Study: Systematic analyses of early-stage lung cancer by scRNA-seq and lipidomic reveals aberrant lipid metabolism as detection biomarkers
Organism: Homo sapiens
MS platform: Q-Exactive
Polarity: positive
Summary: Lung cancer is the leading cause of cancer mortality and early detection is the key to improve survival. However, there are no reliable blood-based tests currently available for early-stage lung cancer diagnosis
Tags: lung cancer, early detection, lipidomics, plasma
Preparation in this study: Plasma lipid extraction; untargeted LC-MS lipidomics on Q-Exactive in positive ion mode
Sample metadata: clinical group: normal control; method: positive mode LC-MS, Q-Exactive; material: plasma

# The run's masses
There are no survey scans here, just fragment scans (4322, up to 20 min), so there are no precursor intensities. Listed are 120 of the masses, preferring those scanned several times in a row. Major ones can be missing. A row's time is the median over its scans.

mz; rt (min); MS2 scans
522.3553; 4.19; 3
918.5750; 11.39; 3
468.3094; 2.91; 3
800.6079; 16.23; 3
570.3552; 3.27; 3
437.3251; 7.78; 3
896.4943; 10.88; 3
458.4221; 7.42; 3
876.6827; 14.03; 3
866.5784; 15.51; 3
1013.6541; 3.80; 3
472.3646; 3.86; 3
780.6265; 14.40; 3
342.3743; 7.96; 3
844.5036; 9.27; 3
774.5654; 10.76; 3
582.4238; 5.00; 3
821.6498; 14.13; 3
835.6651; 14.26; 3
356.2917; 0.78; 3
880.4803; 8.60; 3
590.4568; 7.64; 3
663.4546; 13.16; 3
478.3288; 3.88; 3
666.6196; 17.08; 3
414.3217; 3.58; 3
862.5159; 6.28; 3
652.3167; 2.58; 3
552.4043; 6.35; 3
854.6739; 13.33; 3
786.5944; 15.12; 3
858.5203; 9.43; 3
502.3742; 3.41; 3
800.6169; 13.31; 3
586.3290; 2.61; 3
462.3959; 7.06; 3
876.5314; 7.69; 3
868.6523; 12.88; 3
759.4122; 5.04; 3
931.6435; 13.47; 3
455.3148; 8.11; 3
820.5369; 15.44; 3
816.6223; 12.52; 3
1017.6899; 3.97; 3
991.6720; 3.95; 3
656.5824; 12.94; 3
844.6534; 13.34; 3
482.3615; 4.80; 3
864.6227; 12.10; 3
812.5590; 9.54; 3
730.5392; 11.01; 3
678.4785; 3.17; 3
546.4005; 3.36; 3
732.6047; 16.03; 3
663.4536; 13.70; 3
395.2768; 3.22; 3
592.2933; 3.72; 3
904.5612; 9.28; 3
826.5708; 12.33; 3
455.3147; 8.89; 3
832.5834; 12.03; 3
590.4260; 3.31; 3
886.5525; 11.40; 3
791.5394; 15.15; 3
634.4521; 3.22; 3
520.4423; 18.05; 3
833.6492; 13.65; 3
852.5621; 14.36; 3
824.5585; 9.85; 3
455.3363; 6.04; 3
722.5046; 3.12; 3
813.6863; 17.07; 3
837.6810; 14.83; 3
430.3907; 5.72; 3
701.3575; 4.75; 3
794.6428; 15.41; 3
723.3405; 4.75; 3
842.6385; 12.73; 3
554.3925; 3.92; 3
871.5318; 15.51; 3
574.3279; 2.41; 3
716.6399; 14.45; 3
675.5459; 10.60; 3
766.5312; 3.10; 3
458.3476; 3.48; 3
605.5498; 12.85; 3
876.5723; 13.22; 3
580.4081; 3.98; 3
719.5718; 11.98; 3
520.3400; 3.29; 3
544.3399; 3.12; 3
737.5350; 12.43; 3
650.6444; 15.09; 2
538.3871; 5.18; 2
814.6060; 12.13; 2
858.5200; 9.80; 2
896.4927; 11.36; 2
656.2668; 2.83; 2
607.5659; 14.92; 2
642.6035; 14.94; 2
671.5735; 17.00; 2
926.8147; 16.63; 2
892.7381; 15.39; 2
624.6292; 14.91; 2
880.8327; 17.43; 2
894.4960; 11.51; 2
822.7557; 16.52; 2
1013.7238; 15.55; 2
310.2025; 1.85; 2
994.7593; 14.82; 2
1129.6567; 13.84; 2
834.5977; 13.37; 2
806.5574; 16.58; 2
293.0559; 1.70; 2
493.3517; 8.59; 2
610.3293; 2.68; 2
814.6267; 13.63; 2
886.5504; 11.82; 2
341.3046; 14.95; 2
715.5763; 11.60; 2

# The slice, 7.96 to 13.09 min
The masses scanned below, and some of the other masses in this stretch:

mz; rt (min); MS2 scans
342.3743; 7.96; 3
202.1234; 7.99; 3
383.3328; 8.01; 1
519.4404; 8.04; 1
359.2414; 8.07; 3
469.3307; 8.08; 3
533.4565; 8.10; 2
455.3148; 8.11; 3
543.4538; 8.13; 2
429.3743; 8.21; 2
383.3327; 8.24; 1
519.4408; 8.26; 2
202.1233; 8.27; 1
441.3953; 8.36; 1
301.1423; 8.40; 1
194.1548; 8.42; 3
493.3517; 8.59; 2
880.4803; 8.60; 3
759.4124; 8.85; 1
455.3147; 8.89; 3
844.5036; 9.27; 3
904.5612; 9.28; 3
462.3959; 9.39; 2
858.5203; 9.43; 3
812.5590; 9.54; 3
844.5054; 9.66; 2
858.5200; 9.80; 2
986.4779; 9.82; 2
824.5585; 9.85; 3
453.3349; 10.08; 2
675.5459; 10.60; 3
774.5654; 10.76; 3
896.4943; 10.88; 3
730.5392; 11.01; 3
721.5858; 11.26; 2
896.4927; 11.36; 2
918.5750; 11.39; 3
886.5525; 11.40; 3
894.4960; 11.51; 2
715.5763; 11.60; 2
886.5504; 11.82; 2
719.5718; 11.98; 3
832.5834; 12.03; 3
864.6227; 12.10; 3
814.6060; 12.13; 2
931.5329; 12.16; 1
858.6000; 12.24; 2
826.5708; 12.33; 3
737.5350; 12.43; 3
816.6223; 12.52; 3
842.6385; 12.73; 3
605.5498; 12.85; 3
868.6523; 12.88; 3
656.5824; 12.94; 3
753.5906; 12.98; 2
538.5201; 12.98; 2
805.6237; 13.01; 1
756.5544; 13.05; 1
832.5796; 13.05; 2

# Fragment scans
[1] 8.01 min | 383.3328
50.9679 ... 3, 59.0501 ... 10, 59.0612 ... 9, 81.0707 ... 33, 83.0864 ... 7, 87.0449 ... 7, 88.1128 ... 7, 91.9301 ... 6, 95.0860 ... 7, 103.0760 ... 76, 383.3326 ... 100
Best ion formula, uncertain: C27H43O+. This spectrum alone may not be enough to confirm it.

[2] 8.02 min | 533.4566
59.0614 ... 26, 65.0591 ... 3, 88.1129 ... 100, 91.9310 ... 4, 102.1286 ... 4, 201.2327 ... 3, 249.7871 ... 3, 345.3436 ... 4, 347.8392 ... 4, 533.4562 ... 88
Ion formula C32H62NaO4+; adduct and structure open. This ion alone may not settle the call. Some main peaks are unassigned, so the spectrum may be mixed.

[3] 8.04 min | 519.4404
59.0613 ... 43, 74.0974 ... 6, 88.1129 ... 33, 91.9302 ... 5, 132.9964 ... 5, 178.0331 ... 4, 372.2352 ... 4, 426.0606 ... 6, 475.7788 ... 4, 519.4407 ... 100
Ion formula C31H60NaO4+; adduct and structure open. This ion alone may not settle the call.

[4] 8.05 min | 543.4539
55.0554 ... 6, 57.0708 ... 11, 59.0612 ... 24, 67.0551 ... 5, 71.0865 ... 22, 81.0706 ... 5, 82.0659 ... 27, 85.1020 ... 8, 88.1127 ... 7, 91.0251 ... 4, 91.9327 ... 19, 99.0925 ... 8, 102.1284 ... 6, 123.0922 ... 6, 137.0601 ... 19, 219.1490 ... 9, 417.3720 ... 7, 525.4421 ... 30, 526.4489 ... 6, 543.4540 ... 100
Tentative formulas, best first: C34H59N2O3+, score 0.68. If right, neutral C34H58N2O3, [M+H]+. Assuming C34H59N2O3+: assigned ions: 525.4421 C34H57N2O2+, 137.0601 C8H9O2+, 82.0659 C5H8N+, 71.0865 C5H11+, 59.0612 C2H7N2+, 57.0708 C4H9+. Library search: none.

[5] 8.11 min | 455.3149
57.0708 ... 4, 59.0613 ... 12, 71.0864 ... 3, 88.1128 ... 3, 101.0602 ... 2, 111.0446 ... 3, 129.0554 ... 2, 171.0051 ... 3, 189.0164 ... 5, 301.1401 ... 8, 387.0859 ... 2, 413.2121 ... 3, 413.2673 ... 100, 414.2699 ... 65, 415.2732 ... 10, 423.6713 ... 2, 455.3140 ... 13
Best ion formula, uncertain: C27H44NaO4+.
Possible structures for C27H44O4 [M+Na]+ (probability): 1-O-hexadecyl 2-O-propan-2-yl benzene-1,2-dicarboxylate, CCCCCCCCCCCCCCCCOC(=O)c1ccccc1C(=O)OC(C)C (0.29); none of these (0.71)

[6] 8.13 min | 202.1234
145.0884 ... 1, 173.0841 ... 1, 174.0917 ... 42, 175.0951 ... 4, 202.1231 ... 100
[M+H]+ of C13H15NO; best candidate, uncertain: 6-ethoxy-2,4-dimethylquinoline, CCOc1ccc2nc(C)cc(C)c2c1.
Possible structures for C13H15NO [M+H]+ (probability): 6-ethoxy-2,4-dimethylquinoline, CCOc1ccc2nc(C)cc(C)c2c1 (0.66); none of these (0.34)

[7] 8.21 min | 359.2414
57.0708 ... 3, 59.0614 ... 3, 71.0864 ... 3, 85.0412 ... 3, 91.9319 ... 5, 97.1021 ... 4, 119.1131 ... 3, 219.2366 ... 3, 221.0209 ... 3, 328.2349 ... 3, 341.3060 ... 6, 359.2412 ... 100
Ion formula C17H36NaO6+; adduct and structure open. This ion alone may not settle the call.

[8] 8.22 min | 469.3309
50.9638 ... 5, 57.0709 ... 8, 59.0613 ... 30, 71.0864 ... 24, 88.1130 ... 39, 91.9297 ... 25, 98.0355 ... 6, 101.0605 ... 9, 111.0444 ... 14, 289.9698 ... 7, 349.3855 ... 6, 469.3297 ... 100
Best ion formula, uncertain: C28H46NaO4+. This ion alone may not settle the call.

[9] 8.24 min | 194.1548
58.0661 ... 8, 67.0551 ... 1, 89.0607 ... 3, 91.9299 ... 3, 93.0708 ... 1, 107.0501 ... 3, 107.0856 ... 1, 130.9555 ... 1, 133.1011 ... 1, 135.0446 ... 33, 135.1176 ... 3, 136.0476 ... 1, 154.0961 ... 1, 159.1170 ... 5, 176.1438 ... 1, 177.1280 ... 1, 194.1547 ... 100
Likely formula C12H19NO ([M+H]+, ion C12H20NO+).

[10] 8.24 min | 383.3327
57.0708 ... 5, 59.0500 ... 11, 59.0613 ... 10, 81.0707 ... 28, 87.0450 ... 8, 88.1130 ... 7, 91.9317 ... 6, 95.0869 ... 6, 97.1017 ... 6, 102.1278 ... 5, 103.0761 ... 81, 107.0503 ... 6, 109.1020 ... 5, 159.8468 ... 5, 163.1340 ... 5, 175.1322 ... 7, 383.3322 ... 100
Ion formula C27H43O+; adduct and structure open. This scan alone may not settle the call.

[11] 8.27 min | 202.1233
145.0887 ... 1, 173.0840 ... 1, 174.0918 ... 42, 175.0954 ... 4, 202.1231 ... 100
Losses from the precursor: C2H4 to 174.0918. [M+H]+ of C13H15NO; best candidate, uncertain: 6-ethoxy-2,4-dimethylquinoline, CCOc1ccc2nc(C)cc(C)c2c1. Class: Quinolines and derivatives.
Possible structures for C13H15NO [M+H]+ (probability): 6-ethoxy-2,4-dimethylquinoline, CCOc1ccc2nc(C)cc(C)c2c1 (0.67); none of these (0.33)

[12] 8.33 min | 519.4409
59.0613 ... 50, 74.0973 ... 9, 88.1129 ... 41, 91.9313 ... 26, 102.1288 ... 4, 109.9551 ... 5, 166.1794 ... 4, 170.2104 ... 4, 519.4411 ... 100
Ion formula C31H60NaO4+; adduct and structure open. This ion alone may not settle the call. Some main peaks are unassigned, so the spectrum may be mixed.

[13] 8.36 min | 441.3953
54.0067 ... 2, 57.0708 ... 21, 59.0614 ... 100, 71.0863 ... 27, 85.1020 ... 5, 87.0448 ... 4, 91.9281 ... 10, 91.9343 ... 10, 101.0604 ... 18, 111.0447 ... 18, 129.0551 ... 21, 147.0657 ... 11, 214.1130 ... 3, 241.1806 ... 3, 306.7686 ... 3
Likely formula C27H52O4 ([M+H]+, ion C27H53O4+). Class: Fatty Acyls.
Possible structures for C27H52O4 [M+H]+ (probability): CCCCCCCCCCCCCOC(=O)CCCCC(=O)OCCCCCCCC (in silico) (0.14); none of these (0.86)

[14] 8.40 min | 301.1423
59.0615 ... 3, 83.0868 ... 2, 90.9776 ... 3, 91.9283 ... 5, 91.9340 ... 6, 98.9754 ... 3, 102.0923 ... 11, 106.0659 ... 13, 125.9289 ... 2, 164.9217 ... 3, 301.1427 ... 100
Small ions: 106.0659 C7H8N+, 83.0868 C6H11+, 59.0615 C2H7N2+. No formula scored well. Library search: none.

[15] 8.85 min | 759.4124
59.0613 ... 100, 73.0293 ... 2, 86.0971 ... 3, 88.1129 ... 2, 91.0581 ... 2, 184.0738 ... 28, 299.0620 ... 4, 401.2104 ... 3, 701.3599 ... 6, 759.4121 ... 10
Best ion formula, uncertain: C38H63O15+. This spectrum alone may not be enough to confirm it. Some main peaks are unassigned, so the spectrum may be mixed.

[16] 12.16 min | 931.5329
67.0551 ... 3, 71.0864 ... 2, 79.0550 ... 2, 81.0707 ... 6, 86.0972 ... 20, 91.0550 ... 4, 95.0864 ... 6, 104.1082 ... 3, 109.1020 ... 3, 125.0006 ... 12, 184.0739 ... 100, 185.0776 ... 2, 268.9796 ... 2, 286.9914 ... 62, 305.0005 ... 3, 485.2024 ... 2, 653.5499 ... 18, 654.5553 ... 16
Small ions: 95.0864 C7H11+, 86.0972 C5H12N+, 81.0707 C6H9+. No formula scored well. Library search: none.

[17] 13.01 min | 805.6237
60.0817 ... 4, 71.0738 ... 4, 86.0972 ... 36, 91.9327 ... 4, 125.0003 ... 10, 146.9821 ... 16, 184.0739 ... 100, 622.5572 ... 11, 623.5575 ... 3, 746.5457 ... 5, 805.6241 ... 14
Fragments: 746.5457 C42H78NNaO6P+, 86.0972 C5H12N+. Ion formula C45H87N2NaO6P+; adduct and structure open. Class: Sphingolipids.

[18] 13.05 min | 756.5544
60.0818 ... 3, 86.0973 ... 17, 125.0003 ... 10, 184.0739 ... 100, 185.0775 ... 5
Assigned product ions: 184.0739 C5H15NO4P+, 125.0003 C2H6O4P+, 86.0973 C5H12N+. Fragments are those of a phosphatidylcholine. Mass fits PC 34:3, C42H78NO8P, as [M+H]+.

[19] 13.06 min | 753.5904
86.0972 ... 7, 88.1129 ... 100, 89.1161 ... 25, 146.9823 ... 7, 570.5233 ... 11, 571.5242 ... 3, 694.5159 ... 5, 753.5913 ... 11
[M+Na]+ of SM 36:1;O2, C41H83N2O6P.

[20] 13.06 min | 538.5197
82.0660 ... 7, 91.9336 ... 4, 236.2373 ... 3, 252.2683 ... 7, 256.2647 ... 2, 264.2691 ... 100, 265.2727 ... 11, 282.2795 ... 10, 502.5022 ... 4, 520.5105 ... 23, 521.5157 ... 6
Fragments are those of a ceramide. Mass fits Cer 18:1;O2/16:0, C34H67NO3, as [M+H]+.

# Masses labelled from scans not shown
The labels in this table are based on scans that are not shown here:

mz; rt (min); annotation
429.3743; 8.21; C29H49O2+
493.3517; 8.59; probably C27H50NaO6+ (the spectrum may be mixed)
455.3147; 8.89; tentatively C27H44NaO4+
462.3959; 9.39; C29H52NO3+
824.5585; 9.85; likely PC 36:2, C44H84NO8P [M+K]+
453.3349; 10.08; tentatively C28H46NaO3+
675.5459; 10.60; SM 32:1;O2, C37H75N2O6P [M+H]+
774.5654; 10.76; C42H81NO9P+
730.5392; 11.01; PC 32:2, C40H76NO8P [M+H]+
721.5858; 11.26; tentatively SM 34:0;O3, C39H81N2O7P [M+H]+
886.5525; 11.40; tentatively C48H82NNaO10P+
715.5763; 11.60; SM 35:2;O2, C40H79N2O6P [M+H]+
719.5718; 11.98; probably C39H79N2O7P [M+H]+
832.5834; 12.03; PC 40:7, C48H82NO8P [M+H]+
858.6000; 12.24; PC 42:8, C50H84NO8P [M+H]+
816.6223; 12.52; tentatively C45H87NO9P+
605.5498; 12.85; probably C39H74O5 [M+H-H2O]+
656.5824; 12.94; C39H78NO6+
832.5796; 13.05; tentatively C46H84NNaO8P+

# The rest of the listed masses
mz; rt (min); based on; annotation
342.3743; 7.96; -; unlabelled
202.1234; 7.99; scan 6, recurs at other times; tentatively 6-ethoxy-2,4-dimethylquinoline, C13H15NO [M+H]+ (perhaps background, or a peak's tail)
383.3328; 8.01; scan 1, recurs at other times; tentatively C27H43O+ (perhaps background, or a peak's tail)
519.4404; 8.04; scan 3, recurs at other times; probably C31H60NaO4+ (perhaps background, or a peak's tail)
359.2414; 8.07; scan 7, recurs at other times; probably C17H36NaO6+ (perhaps background, or a peak's tail)
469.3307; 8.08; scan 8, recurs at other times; tentatively C28H46NaO4+ (perhaps background, or a peak's tail)
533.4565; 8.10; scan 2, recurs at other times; probably C32H62NaO4+ (the spectrum may be mixed) (perhaps background, or a peak's tail)
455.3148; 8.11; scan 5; tentatively C27H44NaO4+
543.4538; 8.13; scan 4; unlabelled
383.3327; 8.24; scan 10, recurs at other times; probably C27H43O+ (perhaps background, or a peak's tail)
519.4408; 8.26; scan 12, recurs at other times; probably C31H60NaO4+ (the spectrum may be mixed) (perhaps background, or a peak's tail)
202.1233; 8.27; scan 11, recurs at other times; tentatively 6-ethoxy-2,4-dimethylquinoline, C13H15NO [M+H]+ (perhaps background, or a peak's tail)
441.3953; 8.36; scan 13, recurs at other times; probably C27H52O4 [M+H]+ (perhaps background, or a peak's tail)
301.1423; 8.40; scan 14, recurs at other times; unlabelled (perhaps background, or a peak's tail)
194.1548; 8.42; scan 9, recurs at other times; probably C12H19NO [M+H]+ (perhaps background, or a peak's tail)
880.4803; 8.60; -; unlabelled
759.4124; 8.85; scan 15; tentatively C38H63O15+ (the spectrum may be mixed)
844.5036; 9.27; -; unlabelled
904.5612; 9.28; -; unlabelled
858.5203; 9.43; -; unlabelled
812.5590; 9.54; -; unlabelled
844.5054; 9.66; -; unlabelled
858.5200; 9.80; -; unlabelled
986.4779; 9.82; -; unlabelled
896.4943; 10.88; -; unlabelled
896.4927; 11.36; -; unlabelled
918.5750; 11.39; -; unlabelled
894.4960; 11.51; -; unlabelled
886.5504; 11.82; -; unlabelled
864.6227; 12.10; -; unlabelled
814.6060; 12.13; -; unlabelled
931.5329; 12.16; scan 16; unlabelled
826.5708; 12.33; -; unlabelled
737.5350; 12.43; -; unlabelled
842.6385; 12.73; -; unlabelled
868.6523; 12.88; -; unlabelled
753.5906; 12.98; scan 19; SM 36:1;O2, C41H83N2O6P [M+Na]+
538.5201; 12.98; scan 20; Cer 18:1;O2/16:0, C34H67NO3 [M+H]+
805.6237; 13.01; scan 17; C45H87N2NaO6P+
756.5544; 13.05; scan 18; PC 34:3, C42H78NO8P [M+H]+